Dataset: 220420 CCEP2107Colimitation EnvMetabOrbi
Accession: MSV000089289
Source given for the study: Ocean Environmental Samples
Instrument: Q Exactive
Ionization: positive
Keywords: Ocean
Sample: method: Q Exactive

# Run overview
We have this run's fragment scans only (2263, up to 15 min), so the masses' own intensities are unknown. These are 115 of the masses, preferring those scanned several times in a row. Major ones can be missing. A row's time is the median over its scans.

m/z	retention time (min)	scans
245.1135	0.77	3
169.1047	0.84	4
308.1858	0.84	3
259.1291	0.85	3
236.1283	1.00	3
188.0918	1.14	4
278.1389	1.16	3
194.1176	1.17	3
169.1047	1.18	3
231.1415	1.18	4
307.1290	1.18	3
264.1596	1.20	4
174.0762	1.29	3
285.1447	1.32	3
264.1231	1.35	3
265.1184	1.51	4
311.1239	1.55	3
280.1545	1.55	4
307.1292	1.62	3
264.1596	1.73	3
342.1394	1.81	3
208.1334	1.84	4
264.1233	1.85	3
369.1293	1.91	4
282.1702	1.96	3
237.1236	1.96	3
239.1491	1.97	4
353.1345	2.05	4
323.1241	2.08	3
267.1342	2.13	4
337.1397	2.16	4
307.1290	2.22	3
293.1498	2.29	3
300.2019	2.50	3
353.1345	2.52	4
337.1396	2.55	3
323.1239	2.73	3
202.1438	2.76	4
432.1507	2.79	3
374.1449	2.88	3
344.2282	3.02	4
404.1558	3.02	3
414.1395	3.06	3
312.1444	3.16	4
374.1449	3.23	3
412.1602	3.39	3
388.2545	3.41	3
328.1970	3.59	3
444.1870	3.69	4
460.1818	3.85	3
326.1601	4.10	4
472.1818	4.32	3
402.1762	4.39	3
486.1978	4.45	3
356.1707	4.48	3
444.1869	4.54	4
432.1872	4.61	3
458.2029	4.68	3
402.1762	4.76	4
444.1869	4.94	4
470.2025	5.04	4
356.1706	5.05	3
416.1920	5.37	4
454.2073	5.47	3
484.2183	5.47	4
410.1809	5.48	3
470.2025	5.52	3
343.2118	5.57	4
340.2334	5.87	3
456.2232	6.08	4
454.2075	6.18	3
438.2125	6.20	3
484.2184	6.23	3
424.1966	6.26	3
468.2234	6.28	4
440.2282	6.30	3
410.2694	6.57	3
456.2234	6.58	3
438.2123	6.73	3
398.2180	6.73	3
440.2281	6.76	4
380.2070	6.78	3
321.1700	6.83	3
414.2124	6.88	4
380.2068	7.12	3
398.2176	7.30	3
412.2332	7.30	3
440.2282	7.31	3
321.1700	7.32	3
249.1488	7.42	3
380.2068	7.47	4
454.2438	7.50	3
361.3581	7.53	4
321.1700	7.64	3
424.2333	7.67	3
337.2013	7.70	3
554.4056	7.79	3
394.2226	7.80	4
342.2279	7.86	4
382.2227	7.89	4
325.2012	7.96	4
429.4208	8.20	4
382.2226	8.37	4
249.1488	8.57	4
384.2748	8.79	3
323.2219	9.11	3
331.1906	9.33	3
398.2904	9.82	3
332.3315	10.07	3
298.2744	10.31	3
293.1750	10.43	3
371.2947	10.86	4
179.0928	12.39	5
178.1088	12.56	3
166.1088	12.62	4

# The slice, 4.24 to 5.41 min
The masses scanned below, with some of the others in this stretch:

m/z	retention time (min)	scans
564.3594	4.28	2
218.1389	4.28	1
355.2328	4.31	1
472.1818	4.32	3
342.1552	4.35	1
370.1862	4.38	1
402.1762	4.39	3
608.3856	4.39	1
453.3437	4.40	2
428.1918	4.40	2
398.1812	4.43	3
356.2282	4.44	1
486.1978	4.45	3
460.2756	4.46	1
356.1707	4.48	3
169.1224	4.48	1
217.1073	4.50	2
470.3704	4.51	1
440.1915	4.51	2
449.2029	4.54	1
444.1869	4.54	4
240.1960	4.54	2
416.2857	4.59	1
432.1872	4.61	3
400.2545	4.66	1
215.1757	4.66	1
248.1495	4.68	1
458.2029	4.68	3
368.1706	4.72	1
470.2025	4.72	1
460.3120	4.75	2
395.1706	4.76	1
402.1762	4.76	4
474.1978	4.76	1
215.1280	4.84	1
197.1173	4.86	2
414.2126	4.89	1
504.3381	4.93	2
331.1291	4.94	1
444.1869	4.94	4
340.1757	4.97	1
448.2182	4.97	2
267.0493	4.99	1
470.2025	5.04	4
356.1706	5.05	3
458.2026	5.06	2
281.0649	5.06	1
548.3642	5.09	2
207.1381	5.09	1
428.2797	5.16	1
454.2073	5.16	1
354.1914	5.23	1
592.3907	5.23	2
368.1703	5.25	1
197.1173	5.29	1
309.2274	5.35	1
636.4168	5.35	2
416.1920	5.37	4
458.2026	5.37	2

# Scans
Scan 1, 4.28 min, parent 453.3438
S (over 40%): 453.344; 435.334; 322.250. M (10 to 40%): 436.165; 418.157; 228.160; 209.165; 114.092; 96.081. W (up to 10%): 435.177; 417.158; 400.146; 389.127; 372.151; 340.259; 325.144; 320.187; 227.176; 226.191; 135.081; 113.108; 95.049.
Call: The ion is C24H45N4O4+. Class: Lactams.
Peak formulas, by exact mass: 95.049 C6H7O+; 96.081 C6H10N+; 113.108 C6H13N2+; 114.092 C6H12NO+; 135.081 C9H11O+; 209.165 C12H21N2O+; 226.191 C12H24N3O+; 227.176 C12H23N2O2+; 228.160 C12H22NO3+; 322.250 C18H32N3O2+; 340.259 C18H34N3O3+; 435.334 C24H43N4O3+; 453.344 C24H45N4O4+ (precursor)

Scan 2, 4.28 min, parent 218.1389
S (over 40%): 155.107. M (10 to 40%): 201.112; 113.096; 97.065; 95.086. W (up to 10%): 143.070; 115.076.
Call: The ion is C10H20NO4+.
Peak formulas, by exact mass: 95.086 C7H11+; 97.065 C6H9O+; 113.096 C7H13O+; 115.076 C6H11O2+; 143.070 C7H11O3+; 155.107 C9H15O2+; 201.112 C10H17O4+

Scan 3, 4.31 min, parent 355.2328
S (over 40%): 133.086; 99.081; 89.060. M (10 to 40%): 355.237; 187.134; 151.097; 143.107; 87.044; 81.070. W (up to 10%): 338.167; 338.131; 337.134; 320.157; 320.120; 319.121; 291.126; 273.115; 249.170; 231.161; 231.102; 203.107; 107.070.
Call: Ion C16H35O8+, likely [M+H]+ of C16H34O8; structure open.
Peak formulas, by exact mass: 81.070 C6H9+; 87.044 C4H7O2+; 89.060 C4H9O2+; 99.081 C6H11O+; 107.070 C4H11O3+; 133.086 C6H13O3+; 143.107 C8H15O2+; 151.097 C6H15O4+; 187.134 C10H19O3+; 249.170 C12H25O5+; 355.237 C16H35O8+ (precursor)

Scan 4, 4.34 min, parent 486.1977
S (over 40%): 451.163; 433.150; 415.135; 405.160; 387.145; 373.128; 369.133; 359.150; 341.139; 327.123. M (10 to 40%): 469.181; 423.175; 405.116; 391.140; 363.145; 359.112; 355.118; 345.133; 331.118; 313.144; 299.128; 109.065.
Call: The ion is C22H32NO11+.
Peak formulas, by exact mass: 109.065 C7H9O+; 313.144 C19H21O4+; 327.123 C19H19O5+; 341.139 C20H21O5+; 345.133 C19H21O6+; 355.118 C20H19O6+; 359.112 C19H19O7+; 359.150 C20H23O6+; 363.145 C19H23O7+; 369.133 C21H21O6+; 373.128 C20H21O7+; 387.145 C21H23O7+; 391.140 C20H23O8+; 423.175 C17H29NO11+•; 433.150 C22H25O9+

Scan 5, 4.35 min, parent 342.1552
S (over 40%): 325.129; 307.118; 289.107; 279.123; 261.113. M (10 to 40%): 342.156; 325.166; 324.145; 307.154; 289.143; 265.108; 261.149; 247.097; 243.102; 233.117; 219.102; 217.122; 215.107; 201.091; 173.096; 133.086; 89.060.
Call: The ion is C16H24NO7+.
Peak formulas, by exact mass: 89.060 C4H9O2+; 133.086 C6H13O3+; 173.096 C12H13O+; 201.091 C13H13O2+; 215.107 C14H15O2+; 217.122 C14H17O2+; 219.102 C13H15O3+; 233.117 C14H17O3+; 243.102 C15H15O3+; 247.097 C14H15O4+; 261.113 C15H17O4+; 265.108 C14H17O5+; 279.123 C15H19O5+; 289.107 C16H17O5+; 307.118 C16H19O6+; 324.145 C16H22NO6+; 325.129 C16H21O7+; 342.156 C16H24NO7+ (precursor)

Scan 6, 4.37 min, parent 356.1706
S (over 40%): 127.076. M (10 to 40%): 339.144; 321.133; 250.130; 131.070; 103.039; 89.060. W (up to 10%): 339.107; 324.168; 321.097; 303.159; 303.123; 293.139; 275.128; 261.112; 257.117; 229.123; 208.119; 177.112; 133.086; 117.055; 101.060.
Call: Ion C17H26NO7+, likely [M+NH4]+ of C17H22O7; structure open. A better scan would help confirm this.
Peak formulas, by exact mass: 89.060 C4H9O2+; 101.060 C5H9O2+; 103.039 C4H7O3+; 117.055 C5H9O3+; 127.076 C7H11O2+; 131.070 C6H11O3+; 133.086 C6H13O3+; 177.112 C8H17O4+; 229.123 C15H17O2+; 257.117 C16H17O3+; 275.128 C16H19O4+; 293.139 C16H21O5+; 303.123 C17H19O5+; 321.133 C17H21O6+; 339.144 C17H23O7+

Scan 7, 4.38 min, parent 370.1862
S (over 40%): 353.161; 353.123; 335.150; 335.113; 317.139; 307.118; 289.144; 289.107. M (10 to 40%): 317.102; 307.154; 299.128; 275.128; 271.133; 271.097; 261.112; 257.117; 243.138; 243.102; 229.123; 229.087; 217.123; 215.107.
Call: Ion C18H28NO7+, likely [M+NH4]+ of C18H24O7; structure open.
Peak formulas, by exact mass: 217.123 C14H17O2+; 229.123 C15H17O2+; 243.102 C15H15O3+; 243.138 C16H19O2+; 257.117 C16H17O3+; 261.112 C15H17O4+; 271.097 C16H15O4+; 271.133 C17H19O3+; 275.128 C16H19O4+; 289.107 C16H17O5+; 289.144 C17H21O4+; 299.128 C18H19O4+; 307.118 C16H19O6+; 307.154 C17H23O5+; 317.139 C18H21O5+; 335.150 C18H23O6+; 353.161 C18H25O7+

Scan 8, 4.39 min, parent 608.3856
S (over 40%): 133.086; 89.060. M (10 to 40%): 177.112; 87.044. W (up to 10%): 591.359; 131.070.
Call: [M+NH4]+ of C26H54O14. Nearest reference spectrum HO-PEG13-OH, OCCOCCOCCOCCOCCOCCOCCOCCOCCOCCOCCOCCOCCO; the fit is partial, so an isomer is as likely.
Peak formulas, by exact mass: 87.044 C4H7O2+; 89.060 C4H9O2+; 133.086 C6H13O3+; 177.112 C8H17O4+

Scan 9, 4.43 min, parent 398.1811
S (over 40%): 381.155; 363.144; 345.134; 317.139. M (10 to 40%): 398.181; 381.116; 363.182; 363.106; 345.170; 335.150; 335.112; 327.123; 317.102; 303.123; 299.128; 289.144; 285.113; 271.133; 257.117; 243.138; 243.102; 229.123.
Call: Ion C19H28NO8+, likely [M+NH4]+ of C19H24O8; structure open.
Peak formulas, by exact mass: 229.123 C15H17O2+; 243.138 C16H19O2+; 257.117 C16H17O3+; 271.133 C17H19O3+; 285.113 C17H17O4+; 289.144 C17H21O4+; 299.128 C18H19O4+; 303.123 C17H19O5+; 317.102 C17H17O6+; 317.139 C18H21O5+; 327.123 C19H19O5+; 335.112 C17H19O7+; 335.150 C18H23O6+; 345.134 C19H21O6+; 363.144 C19H23O7+; 381.155 C19H25O8+; 398.181 C19H28NO8+ (precursor)

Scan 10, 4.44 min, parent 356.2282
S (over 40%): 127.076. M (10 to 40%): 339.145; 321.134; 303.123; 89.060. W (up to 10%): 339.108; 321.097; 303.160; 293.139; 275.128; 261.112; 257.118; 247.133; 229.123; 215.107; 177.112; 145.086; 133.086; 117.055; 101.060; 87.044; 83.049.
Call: Ion C15H34NO8+, likely [M+NH4]+ of C15H30O8; structure open.
Peak formulas, by exact mass: 89.060 C4H9O2+; 101.060 C5H9O2+; 127.076 C7H11O2+; 133.086 C6H13O3+; 145.086 C7H13O3+

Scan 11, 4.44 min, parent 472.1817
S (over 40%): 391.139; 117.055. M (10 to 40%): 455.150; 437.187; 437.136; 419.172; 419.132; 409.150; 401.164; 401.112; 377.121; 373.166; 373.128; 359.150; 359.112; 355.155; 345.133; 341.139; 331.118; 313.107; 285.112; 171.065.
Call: Ion C21H30NO11+, likely [M+NH4]+ of C21H26O11; structure open.
Peak formulas, by exact mass: 117.055 C5H9O3+; 171.065 C8H11O4+; 313.107 C18H17O5+; 331.118 C18H19O6+; 341.139 C20H21O5+; 345.133 C19H21O6+; 359.112 C19H19O7+; 359.150 C20H23O6+; 373.128 C20H21O7+; 391.139 C20H23O8+; 409.150 C20H25O9+

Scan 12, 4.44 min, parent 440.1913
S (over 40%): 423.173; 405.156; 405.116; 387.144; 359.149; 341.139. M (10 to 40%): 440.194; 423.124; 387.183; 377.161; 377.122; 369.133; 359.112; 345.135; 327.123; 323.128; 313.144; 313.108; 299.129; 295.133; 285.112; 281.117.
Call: Ion C21H30NO9+, likely [M+NH4]+ of C21H26O9; structure open.
Peak formulas, by exact mass: 281.117 C18H17O3+; 295.133 C19H19O3+; 299.129 C18H19O4+; 313.108 C18H17O5+; 313.144 C19H21O4+; 323.128 C20H19O4+; 327.123 C19H19O5+; 341.139 C20H21O5+; 345.135 C19H21O6+; 359.149 C20H23O6+; 369.133 C21H21O6+; 387.144 C21H23O7+; 405.156 C21H25O8+; 440.194 C21H30NO9+ (precursor)

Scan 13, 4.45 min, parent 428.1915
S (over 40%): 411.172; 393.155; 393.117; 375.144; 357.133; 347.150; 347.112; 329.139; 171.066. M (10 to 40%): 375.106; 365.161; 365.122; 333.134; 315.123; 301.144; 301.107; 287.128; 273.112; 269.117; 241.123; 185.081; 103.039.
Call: Ion C20H30NO9+, likely [M+NH4]+ of C20H26O9; structure open.
Peak formulas, by exact mass: 103.039 C4H7O3+; 171.066 C8H11O4+; 185.081 C9H13O4+; 269.117 C17H17O3+; 287.128 C17H19O4+; 301.107 C17H17O5+; 301.144 C18H21O4+; 315.123 C18H19O5+; 329.139 C19H21O5+; 333.134 C18H21O6+; 347.112 C18H19O7+; 347.150 C19H23O6+; 357.133 C20H21O6+; 365.161 C19H25O7+; 375.144 C20H23O7+; 393.155 C20H25O8+

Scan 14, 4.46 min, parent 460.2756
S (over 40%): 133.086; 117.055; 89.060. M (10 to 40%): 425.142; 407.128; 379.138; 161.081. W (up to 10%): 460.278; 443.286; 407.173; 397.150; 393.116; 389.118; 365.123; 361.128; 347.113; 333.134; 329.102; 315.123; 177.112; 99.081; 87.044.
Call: Ion C19H42NO11+, likely [M+NH4]+ of C19H38O11; structure open. Class: Carboxylic acids and derivatives.
Structure candidates for C19H38O11 [M+NH4]+, most likely first: COC(=O)COCCOCCOCCOCCOCCOCCOCCOCCO (0.23); O=C(O)CCOCCOCCOCCOCCOCCOCCOCCOCCO (0.07); not listed (0.70)
Peak formulas, by exact mass: 87.044 C4H7O2+; 89.060 C4H9O2+; 99.081 C6H11O+; 117.055 C5H9O3+; 133.086 C6H13O3+; 161.081 C7H13O4+; 177.112 C8H17O4+; 460.278 C19H42NO11+ (precursor)

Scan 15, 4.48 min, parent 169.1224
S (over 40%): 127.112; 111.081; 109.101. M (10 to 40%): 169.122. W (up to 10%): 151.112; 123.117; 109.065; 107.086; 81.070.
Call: The ion is C10H17O2+.
Peak formulas, by exact mass: 109.065 C7H9O+; 109.101 C8H13+; 111.081 C7H11O+; 123.117 C9H15+; 127.112 C8H15O+; 169.122 C10H17O2+ (precursor)

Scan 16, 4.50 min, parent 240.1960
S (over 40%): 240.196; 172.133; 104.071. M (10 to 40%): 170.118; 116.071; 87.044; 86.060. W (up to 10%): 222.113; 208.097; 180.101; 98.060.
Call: Ion C14H26NO2+, likely [M+H]+ of C14H25NO2; structure open.
Structure candidates for C14H25NO2 [M+H]+, most likely first: CC(C)=CCN(CC=C(C)C)CCCC(=O)O (in silico) (0.11); not listed (0.89)
Peak formulas, by exact mass: 86.060 C4H8NO+; 87.044 C4H7O2+; 98.060 C5H8NO+; 104.071 C4H10NO2+; 116.071 C5H10NO2+; 170.118 C9H16NO2+; 172.133 C9H18NO2+; 240.196 C14H26NO2+ (precursor)

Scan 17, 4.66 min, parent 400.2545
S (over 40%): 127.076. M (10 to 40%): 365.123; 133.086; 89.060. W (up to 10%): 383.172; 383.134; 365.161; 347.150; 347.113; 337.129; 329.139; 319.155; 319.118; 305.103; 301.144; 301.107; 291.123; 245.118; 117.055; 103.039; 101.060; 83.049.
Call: Ion C17H38NO9+, likely [M+NH4]+ of C17H34O9; structure open.
Peak formulas, by exact mass: 89.060 C4H9O2+; 101.060 C5H9O2+; 127.076 C7H11O2+; 133.086 C6H13O3+

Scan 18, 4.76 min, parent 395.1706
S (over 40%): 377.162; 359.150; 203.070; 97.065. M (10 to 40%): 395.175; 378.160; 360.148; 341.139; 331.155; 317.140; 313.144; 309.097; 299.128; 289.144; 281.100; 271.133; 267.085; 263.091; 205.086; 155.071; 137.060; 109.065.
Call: Ion C20H27O8+, likely [M+H]+ of C20H26O8; structure open.
Peak formulas, by exact mass: 97.065 C6H9O+; 109.065 C7H9O+; 137.060 C8H9O2+; 155.071 C8H11O3+; 203.070 C12H11O3+; 205.086 C12H13O3+; 263.091 C14H15O5+; 271.133 C17H19O3+; 289.144 C17H21O4+; 299.128 C18H19O4+; 309.097 C15H17O7+; 313.144 C19H21O4+; 317.140 C18H21O5+; 331.155 C19H23O5+; 341.139 C20H21O5+; 359.150 C20H23O6+; 395.175 C20H27O8+ (precursor)

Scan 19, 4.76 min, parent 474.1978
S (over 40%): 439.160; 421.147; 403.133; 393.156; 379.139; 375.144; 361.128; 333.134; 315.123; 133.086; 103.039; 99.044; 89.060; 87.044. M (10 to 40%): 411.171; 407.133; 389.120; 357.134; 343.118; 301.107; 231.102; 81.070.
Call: Ion C21H32NO11+, likely [M+NH4]+ of C21H28O11; structure open.
Peak formulas, by exact mass: 81.070 C6H9+; 87.044 C4H7O2+; 89.060 C4H9O2+; 99.044 C5H7O2+; 103.039 C4H7O3+; 133.086 C6H13O3+; 231.102 C14H15O3+; 315.123 C18H19O5+; 333.134 C18H21O6+; 343.118 C19H19O6+; 357.134 C20H21O6+; 361.128 C19H21O7+; 375.144 C20H23O7+; 379.139 C19H23O8+; 439.160 C21H27O10+

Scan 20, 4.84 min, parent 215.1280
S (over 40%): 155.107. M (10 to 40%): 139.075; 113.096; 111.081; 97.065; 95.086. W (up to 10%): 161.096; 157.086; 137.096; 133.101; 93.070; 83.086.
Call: The ion is C11H19O4+. Class: Keto acids and derivatives.
Peak formulas, by exact mass: 83.086 C6H11+; 95.086 C7H11+; 97.065 C6H9O+; 111.081 C7H11O+; 113.096 C7H13O+; 137.096 C9H13O+; 139.075 C8H11O2+; 155.107 C9H15O2+; 157.086 C8H13O3+; 161.096 C11H13O+

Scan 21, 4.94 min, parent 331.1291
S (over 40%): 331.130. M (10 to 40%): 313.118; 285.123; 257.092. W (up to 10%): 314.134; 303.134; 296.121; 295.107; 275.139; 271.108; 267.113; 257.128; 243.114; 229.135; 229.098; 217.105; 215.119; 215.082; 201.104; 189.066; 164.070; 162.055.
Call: The ion is C17H19N2O5+.
Peak formulas, by exact mass: 162.055 C9H8NO2+; 164.070 C9H10NO2+; 189.066 C10H9N2O2+; 215.082 C12H11N2O2+; 215.119 C13H15N2O+; 229.098 C13H13N2O2+; 243.114 C14H15N2O2+; 257.092 C14H13N2O3+; 257.128 C15H17N2O2+; 267.113 C16H15N2O2+; 271.108 C15H15N2O3+; 275.139 C15H19N2O3+; 285.123 C16H17N2O3+; 295.107 C17H15N2O3+; 303.134 C16H19N2O4+; 313.118 C17H17N2O4+; 331.130 C17H19N2O5+ (precursor)

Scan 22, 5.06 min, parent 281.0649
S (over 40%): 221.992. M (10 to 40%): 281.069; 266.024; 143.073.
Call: The ion is C13H18BrN2+.
Structure candidates for C13H18BrN2 [M]+, most likely first: 2-(5-bromo-1H-indol-3-yl)ethyl-trimethylazanium, C[N+](C)(C)CCc1c[nH]c2ccc(Br)cc12 (0.07); C[N+](C)(C)CCc1c[nH]c2cc(Br)ccc12 (in silico) (0.06); not listed (0.87)
Peak formulas, by exact mass: 143.073 C10H9N+•; 221.992 C10H9BrN+

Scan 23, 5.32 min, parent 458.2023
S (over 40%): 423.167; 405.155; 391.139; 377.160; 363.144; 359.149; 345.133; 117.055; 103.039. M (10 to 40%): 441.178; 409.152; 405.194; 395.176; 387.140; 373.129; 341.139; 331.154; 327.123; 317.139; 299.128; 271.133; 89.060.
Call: The ion is C21H32NO10+.
Peak formulas, by exact mass: 89.060 C4H9O2+; 103.039 C4H7O3+; 117.055 C5H9O3+; 299.128 C18H19O4+; 317.139 C18H21O5+; 327.123 C19H19O5+; 331.154 C19H23O5+; 341.139 C20H21O5+; 345.133 C19H21O6+; 359.149 C20H23O6+; 363.144 C19H23O7+; 373.129 C20H21O7+; 377.160 C20H25O7+; 391.139 C20H23O8+; 405.155 C21H25O8+

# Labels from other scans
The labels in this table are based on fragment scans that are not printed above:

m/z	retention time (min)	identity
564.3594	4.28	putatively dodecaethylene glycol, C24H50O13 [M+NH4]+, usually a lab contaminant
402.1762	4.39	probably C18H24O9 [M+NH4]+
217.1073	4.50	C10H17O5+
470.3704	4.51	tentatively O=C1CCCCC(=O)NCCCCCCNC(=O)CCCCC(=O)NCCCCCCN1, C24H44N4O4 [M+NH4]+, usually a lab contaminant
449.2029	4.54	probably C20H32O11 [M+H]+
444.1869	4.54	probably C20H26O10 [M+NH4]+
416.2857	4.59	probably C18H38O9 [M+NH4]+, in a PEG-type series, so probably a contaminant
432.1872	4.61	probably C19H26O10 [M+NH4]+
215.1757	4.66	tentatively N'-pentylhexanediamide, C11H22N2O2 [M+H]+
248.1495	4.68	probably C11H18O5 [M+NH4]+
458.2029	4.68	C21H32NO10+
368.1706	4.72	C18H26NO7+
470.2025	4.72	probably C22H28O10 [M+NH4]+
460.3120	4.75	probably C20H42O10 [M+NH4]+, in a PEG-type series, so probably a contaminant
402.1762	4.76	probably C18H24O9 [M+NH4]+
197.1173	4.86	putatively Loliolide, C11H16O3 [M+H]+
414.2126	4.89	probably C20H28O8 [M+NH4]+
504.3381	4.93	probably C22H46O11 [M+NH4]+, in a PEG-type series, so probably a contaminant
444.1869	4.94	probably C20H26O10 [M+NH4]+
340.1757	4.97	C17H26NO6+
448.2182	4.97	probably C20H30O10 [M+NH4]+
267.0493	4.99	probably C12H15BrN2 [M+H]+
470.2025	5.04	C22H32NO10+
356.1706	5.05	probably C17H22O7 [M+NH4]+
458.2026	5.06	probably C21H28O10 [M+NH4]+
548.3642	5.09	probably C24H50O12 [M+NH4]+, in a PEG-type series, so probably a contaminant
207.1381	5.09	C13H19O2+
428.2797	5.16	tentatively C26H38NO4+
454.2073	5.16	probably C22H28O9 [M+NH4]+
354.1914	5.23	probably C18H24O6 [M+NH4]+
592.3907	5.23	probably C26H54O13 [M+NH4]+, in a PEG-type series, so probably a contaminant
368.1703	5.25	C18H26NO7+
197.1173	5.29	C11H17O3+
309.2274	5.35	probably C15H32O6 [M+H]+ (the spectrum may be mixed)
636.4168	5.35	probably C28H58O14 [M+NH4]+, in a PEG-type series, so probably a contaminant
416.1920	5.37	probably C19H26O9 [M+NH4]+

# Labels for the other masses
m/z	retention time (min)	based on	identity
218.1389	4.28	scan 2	C10H20NO4+
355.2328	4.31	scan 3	probably C16H34O8 [M+H]+
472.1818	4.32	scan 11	probably C21H26O11 [M+NH4]+
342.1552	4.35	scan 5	C16H24NO7+
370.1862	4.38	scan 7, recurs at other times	probably C18H24O7 [M+NH4]+ (perhaps background, or a peak's tail)
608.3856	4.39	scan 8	tentatively HO-PEG13-OH or an isomer, C26H54O14 [M+NH4]+, usually a lab contaminant
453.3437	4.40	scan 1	C24H45N4O4+
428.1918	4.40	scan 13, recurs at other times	probably C20H26O9 [M+NH4]+ (perhaps background, or a peak's tail)
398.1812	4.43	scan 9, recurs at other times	probably C19H24O8 [M+NH4]+ (perhaps background, or a peak's tail)
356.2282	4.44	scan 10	probably C15H30O8 [M+NH4]+
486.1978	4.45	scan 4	C22H32NO11+
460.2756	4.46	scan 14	probably C19H38O11 [M+NH4]+, in a PEG-type series, so probably a contaminant
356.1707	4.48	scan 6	probably C17H22O7 [M+NH4]+
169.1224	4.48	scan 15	C10H17O2+
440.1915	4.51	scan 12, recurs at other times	probably C21H26O9 [M+NH4]+ (perhaps background, or a peak's tail)
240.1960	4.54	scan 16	probably C14H25NO2 [M+H]+
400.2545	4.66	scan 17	probably C17H34O9 [M+NH4]+
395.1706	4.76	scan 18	probably C20H26O8 [M+H]+
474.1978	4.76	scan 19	probably C21H28O11 [M+NH4]+
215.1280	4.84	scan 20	C11H19O4+
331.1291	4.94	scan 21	C17H19N2O5+
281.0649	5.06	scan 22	C13H18BrN2+
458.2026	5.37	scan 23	C21H32NO10+